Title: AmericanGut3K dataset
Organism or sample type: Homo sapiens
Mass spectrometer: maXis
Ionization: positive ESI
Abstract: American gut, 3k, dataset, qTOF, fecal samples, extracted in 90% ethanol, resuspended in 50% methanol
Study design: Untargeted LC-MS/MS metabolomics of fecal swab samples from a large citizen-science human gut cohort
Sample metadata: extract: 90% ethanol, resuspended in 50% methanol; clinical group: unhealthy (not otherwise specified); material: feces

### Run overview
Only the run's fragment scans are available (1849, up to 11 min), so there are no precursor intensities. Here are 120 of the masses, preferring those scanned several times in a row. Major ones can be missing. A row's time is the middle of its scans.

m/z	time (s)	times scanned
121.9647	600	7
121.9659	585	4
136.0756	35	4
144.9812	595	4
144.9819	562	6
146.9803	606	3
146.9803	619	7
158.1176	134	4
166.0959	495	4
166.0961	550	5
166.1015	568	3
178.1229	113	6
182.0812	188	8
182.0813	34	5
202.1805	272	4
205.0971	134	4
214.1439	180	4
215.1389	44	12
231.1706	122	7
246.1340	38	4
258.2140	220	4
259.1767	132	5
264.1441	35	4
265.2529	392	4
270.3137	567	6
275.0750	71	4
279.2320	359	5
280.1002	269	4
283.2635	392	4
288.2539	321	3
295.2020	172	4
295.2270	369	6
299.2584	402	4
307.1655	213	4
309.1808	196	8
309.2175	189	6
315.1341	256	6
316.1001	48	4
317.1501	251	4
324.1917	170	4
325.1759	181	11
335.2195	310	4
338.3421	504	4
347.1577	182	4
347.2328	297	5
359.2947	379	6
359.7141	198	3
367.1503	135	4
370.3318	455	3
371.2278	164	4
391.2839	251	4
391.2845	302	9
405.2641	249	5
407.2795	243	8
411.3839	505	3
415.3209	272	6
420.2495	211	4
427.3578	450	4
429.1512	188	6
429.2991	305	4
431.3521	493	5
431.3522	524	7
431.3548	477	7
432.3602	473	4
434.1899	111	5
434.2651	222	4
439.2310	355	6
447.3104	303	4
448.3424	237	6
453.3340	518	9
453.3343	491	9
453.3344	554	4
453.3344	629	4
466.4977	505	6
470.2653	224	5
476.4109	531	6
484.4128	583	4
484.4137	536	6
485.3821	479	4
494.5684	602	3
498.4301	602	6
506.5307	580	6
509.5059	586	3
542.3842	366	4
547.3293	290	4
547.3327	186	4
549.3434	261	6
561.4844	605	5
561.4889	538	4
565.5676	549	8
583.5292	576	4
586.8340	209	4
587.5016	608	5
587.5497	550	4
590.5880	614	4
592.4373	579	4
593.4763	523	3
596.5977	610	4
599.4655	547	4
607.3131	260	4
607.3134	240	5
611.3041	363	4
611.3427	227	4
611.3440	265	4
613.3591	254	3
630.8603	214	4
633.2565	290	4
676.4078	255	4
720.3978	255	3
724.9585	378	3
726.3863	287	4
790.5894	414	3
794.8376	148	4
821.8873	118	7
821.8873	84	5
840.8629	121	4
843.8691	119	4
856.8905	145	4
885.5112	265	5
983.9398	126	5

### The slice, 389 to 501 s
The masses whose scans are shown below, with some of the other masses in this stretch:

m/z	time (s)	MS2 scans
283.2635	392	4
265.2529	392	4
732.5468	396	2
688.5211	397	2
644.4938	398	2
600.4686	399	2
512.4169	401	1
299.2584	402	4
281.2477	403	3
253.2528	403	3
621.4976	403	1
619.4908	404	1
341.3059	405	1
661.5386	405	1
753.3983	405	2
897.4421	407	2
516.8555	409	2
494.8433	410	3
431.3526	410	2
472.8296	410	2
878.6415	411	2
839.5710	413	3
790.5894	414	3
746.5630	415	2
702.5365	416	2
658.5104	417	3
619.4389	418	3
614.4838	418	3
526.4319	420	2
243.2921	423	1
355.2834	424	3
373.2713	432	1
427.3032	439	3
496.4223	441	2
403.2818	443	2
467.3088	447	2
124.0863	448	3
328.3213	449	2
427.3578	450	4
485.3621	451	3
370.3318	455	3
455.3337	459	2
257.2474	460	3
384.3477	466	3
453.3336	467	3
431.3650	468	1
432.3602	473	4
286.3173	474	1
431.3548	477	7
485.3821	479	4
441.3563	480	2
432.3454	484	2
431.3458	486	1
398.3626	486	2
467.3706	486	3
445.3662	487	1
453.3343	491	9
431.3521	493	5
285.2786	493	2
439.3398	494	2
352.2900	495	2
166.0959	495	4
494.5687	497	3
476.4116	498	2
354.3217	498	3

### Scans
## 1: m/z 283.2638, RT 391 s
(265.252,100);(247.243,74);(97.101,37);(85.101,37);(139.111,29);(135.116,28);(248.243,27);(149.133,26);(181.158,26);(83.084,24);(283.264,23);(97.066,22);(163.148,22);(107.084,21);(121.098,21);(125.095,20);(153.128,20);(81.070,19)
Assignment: The ion is C18H35O2+. (p = 1.00).
Assigned peaks:
283.264 precursor
265.252 C18H33O+
181.158 C12H21O+
149.133 C11H17+
139.111 C9H15O+
135.116 C10H15+
125.095 C8H13O+
97.101 C7H13+
85.101 C6H13+
83.084 C6H11+
81.070 C6H9+

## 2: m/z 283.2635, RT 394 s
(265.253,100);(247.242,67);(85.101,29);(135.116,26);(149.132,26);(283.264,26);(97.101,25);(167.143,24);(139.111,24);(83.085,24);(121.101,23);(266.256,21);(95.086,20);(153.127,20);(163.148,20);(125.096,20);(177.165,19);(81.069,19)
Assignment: The ion is C18H35O2+. (p = 1.00).
Assigned peaks:
283.264 precursor
265.253 C18H33O+
247.242 C18H31+
167.143 C11H19O+
153.127 C10H17O+
149.132 C11H17+
139.111 C9H15O+
135.116 C10H15+
125.096 C8H13O+
121.101 C9H13+
97.101 C7H13+
95.086 C7H11+
85.101 C6H13+
83.085 C6H11+
81.069 C6H9+

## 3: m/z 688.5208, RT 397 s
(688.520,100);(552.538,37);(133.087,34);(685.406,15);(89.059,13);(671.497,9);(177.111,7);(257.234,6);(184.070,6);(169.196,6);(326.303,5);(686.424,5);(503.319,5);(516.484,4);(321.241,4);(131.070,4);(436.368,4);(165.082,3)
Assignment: C34H74NO12+; most likely C34H70O12 as [M+NH4]+. No structure assigned.

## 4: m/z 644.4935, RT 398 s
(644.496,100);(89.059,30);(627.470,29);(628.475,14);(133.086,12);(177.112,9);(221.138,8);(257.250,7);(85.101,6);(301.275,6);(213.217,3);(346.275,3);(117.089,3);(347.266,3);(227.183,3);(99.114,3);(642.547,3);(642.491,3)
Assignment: Tentatively CCCCCCCCCCCCOCCOCCOCCOCCOCCOCCOCCOCCOCCOCCO or a related isomer (C32H66O11, [M+NH4]+). A better scan would help confirm this. (p = 0.65).
Assigned peaks:
627.470 C32H67O11+
301.275 C21H35N+•
221.138 C10H21O5+
177.112 C8H17O4+
133.086 C6H13O3+
89.059 C4H9O2+
85.101 C6H13+

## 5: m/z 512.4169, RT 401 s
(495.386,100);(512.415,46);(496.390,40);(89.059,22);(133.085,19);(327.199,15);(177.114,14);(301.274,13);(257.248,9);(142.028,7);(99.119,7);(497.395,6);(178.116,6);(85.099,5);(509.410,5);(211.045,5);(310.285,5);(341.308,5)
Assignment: Tentatively Dodecylheptaglycol, CCCCCCCCCCCCOCCOCCOCCOCCOCCOCCOCCO or a related isomer (C26H54O8, [M+NH4]+). (p = 0.61). Likely class: Organooxygen compounds. A better scan would help confirm this.
Assigned peaks:
512.415 precursor
495.386 C26H55O8+
177.114 C11H15NO+•
89.059 C4H9O2+

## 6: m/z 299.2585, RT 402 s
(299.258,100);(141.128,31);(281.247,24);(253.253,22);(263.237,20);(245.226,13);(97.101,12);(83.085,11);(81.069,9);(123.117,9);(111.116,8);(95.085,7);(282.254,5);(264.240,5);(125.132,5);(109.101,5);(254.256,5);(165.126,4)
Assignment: The ion is C18H35O3+. (p = 1.00). Likely class: Fatty Acyls.
Assigned peaks:
299.258 precursor
281.247 C18H33O2+
263.237 C18H31O+
253.253 C17H33O+
245.226 C18H29+
141.128 C9H17O+
125.132 C9H17+
123.117 C9H15+
111.116 C8H15+
109.101 C8H13+
97.101 C7H13+
95.085 C7H11+
83.085 C6H11+
81.069 C6H9+

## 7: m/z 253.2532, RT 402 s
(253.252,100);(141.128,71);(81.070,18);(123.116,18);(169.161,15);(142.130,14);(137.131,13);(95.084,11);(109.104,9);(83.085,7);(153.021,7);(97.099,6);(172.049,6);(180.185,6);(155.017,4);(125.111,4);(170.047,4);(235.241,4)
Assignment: C17H33O+; most likely C17H32O as [M+H]+. No structure assigned. A better scan would help confirm this. (p = 0.72).
Assigned peaks:
253.252 precursor
235.241 C17H31+
141.128 C9H17O+
137.131 C10H17+
123.116 C9H15+
83.085 C6H11+
81.070 C6H9+

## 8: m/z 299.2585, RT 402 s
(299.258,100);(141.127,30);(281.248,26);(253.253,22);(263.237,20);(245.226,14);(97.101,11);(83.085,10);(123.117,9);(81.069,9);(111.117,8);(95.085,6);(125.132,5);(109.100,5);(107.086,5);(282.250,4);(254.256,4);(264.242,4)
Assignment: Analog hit: FA 18:2 | [M+H]+ | delta +18.0106 | +H2O. That gives C18H35O3+. The link is tentative.
Assigned peaks:
299.258 precursor
281.248 C18H33O2+
263.237 C18H31O+
245.226 C18H29+
141.127 C9H17O+
125.132 C9H17+
123.117 C9H15+
111.117 C8H15+
109.100 C8H13+
107.086 C8H11+
97.101 C7H13+
95.085 C7H11+
83.085 C6H11+
81.069 C6H9+

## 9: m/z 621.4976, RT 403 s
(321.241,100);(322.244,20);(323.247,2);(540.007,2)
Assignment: Ion formula probably C36H68NaO6+. The selected precursor is its M+2 isotope peak. (p = 0.78)

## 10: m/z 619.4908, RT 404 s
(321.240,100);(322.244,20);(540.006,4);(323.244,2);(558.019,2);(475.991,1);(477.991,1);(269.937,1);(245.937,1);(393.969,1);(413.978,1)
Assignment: Ion formula probably C36H68NaO6+. (p = 0.82).
Assigned peaks:
321.240 C18H34NaO3+

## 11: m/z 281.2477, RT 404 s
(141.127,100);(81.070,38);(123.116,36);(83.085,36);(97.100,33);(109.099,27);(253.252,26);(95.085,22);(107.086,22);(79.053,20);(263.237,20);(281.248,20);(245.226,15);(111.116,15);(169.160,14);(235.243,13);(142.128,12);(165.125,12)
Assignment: The ion is C18H33O2+. (p = 1.00).
Assigned peaks:
281.248 precursor
263.237 C18H31O+
253.252 C17H33O+
245.226 C18H29+
141.127 C9H17O+
123.116 C9H15+
111.116 C8H15+
107.086 C8H11+
95.085 C7H11+
83.085 C6H11+
81.070 C6H9+
79.053 C6H7+

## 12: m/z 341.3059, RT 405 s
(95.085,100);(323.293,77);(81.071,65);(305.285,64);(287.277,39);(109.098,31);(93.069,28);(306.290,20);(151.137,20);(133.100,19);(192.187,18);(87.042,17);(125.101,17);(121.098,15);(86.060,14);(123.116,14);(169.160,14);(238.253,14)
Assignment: The ion is C21H41O3+.

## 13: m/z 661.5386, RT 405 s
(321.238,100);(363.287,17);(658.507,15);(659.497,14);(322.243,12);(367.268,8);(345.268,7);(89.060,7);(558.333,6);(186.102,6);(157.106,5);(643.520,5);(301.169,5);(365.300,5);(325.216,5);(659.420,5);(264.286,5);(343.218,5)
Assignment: Ion formula probably C39H74NaO6+. (p = 0.68).
Assigned peaks:
365.300 C21H42NaO3+
363.287 C21H40NaO3+
321.238 C18H34NaO3+

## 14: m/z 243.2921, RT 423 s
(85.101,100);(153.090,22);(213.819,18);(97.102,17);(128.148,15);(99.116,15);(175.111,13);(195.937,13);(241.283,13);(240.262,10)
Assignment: Not annotated.

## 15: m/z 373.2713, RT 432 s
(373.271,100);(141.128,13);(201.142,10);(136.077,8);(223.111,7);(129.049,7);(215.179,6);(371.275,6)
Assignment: Ion formula probably C22H38NaO3+. This ion alone may not settle the call.

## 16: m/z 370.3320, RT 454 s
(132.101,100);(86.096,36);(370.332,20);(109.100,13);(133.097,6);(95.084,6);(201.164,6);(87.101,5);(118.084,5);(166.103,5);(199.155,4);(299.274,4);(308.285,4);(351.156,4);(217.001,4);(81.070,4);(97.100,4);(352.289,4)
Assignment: The ion is C22H44NO3+. (p = 1.00).
Assigned peaks:
370.332 precursor
201.164 C15H21+
132.101 C6H14NO2+
109.100 C8H13+
86.096 C5H12N+

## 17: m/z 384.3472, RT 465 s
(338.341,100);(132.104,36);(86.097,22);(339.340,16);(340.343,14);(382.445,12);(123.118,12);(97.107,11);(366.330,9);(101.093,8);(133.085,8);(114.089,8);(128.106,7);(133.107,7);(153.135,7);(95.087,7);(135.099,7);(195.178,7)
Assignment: C23H46NO3+; most likely C23H45NO3 as [M+H]+. No structure assigned. (p = 0.94). Likely class: Carboxylic acids and derivatives.
Assigned peaks:
338.341 C22H44NO+
128.106 C7H14NO+
123.118 C9H15+
86.097 C5H12N+

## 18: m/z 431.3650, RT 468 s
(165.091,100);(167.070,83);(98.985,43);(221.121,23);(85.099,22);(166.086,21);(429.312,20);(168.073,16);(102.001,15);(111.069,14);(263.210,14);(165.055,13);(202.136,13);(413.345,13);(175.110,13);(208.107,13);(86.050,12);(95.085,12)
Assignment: Fragments with one fitting formula: 166.086 C9H12NO2+, 95.085 C7H11+.

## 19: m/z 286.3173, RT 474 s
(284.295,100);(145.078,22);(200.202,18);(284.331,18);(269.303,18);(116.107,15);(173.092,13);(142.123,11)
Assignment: No confident match or formula.

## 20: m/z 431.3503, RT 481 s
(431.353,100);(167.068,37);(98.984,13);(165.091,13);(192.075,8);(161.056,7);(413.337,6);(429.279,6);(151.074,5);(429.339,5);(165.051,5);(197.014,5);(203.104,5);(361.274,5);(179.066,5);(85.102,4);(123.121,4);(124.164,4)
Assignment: Ion formula probably C28H47O3+. A better scan would help confirm this.

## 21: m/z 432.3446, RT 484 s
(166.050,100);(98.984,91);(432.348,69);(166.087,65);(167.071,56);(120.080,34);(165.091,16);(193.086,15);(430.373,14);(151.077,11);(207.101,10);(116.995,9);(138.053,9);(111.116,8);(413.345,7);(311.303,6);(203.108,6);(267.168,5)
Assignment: Likely N-Stearoyl phenylalanine, CCCCCCCCCCCCCCCCCC(=O)NC(Cc1ccccc1)C(=O)O or a close isomer (C27H45NO3, [M+H]+). (p = 0.83). Likely class: Carboxylic acids and derivatives.
Chance of each structure for C27H45NO3 [M+H]+:
N-Stearoyl phenylalanine, CCCCCCCCCCCCCCCCCC(=O)NC(Cc1ccccc1)C(=O)O: 36%
something else: 64%
Assigned peaks:
432.348 precursor
207.101 C12H15O3+
193.086 C11H13O3+
167.071 C9H11O3+
166.087 C9H12NO2+
166.050 C8H8NO3+
165.091 C10H13O2+
120.080 C8H10N+
111.116 C8H15+

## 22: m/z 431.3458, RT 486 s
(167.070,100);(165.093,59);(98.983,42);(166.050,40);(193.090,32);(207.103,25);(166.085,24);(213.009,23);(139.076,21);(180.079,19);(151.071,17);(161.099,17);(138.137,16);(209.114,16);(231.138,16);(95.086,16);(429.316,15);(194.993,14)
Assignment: Fragments with one fitting formula: 139.076 C8H11O2+, 95.086 C7H11+.

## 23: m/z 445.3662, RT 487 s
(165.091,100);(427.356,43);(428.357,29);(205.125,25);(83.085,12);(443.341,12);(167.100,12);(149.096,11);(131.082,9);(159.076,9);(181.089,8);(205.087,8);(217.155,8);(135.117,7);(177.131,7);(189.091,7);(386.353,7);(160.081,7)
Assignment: Ion formula probably C29H49O3+. (p = 0.57). Likely class: Prenol lipids.
Assigned peaks:
427.356 C29H47O2+
189.091 C12H13O2+
165.091 C10H13O2+
149.096 C10H13O+
135.117 C10H15+
83.085 C6H11+

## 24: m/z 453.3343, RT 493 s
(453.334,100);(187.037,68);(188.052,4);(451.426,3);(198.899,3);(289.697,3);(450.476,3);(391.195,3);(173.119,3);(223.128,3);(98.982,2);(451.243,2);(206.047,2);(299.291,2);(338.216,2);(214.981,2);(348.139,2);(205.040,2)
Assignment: The ion is C28H46NaO3+. This ion alone may not settle the call. (p = 0.91).
Assigned peaks:
453.334 precursor
187.037 C9H8NaO3+

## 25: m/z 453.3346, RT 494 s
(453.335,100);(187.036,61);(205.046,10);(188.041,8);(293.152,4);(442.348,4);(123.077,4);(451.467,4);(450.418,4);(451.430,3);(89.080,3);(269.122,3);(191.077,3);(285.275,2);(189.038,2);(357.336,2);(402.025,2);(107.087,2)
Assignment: The ion is C28H46NaO3+. This ion alone may not settle the call. (p = 0.91).
Assigned peaks:
453.335 precursor
187.036 C9H8NaO3+

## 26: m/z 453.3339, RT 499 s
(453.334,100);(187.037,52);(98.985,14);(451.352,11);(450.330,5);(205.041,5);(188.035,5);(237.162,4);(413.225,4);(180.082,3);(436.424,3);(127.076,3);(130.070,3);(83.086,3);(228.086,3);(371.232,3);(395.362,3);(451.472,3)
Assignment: Ion formula probably C28H46NaO3+. This ion alone may not settle the call. (p = 0.80).
Assigned peaks:
453.334 precursor
237.162 C18H21+
187.037 C9H8NaO3+
83.086 C6H11+

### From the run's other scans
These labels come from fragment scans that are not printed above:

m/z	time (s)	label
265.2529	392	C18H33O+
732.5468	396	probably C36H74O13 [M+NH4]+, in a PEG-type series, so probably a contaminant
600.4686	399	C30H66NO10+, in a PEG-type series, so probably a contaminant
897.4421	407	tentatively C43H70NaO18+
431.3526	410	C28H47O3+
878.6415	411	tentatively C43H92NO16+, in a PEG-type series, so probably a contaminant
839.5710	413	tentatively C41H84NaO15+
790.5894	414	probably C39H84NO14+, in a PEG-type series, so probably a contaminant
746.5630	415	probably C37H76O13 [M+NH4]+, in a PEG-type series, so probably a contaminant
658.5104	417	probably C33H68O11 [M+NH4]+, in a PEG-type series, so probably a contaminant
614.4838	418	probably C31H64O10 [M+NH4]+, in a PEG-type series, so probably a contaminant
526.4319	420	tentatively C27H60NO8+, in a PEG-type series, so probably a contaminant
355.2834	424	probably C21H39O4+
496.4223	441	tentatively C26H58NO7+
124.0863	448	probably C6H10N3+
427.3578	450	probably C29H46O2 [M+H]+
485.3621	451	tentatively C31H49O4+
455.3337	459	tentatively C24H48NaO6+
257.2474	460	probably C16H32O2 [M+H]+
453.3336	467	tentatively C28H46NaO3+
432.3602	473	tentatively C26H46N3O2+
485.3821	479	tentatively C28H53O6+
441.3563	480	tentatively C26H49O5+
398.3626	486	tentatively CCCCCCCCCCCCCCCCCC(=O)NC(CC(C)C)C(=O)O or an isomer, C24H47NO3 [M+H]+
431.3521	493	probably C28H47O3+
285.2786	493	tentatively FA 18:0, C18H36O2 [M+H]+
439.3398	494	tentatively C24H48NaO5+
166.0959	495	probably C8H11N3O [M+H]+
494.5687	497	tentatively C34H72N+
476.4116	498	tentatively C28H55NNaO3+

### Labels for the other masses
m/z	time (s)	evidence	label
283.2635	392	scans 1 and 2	C18H35O2+
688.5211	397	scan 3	probably C34H70O12 [M+NH4]+, in a PEG-type series, so probably a contaminant
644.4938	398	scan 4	tentatively CCCCCCCCCCCCOCCOCCOCCOCCOCCOCCOCCOCCOCCOCCO or an isomer, C32H66O11 [M+NH4]+, usually a lab contaminant
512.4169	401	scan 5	tentatively Dodecylheptaglycol or an isomer, C26H54O8 [M+NH4]+, usually a lab contaminant
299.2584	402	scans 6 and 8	C18H35O3+
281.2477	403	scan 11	C18H33O2+
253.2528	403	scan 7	probably C17H32O [M+H]+
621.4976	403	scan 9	perhaps an isotope peak of C36H68NaO6+
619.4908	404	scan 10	tentatively C36H68NaO6+
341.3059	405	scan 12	probably C21H41O3+
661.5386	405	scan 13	tentatively C39H74NaO6+
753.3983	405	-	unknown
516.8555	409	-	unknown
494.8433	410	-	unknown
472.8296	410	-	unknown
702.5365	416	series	likely an ethoxylated polymer, in a series with steps of C2H4O
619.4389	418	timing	probably [M+Na]+ of the molecule that gives 614.4838 (C31H64O10), in a PEG-type series, so probably a contaminant
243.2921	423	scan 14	unknown
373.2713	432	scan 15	tentatively C22H38NaO3+
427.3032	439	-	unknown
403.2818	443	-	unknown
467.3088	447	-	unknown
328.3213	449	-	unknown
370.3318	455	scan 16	C22H44NO3+
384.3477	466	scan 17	probably C23H45NO3 [M+H]+
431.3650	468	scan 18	unknown
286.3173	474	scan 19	unknown
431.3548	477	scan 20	tentatively C28H47O3+
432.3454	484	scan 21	likely N-Stearoyl phenylalanine or an isomer, C27H45NO3 [M+H]+
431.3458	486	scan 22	unknown
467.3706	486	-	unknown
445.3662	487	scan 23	tentatively C29H49O3+
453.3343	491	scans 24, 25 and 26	probably C28H46NaO3+
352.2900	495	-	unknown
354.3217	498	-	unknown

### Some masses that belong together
- At 418 s, 2 masses probably come from one molecule, C31H64O10, in a PEG-type series, so probably a contaminant: 614.4838 [M+NH4]+ and 619.4389 [M+Na]+.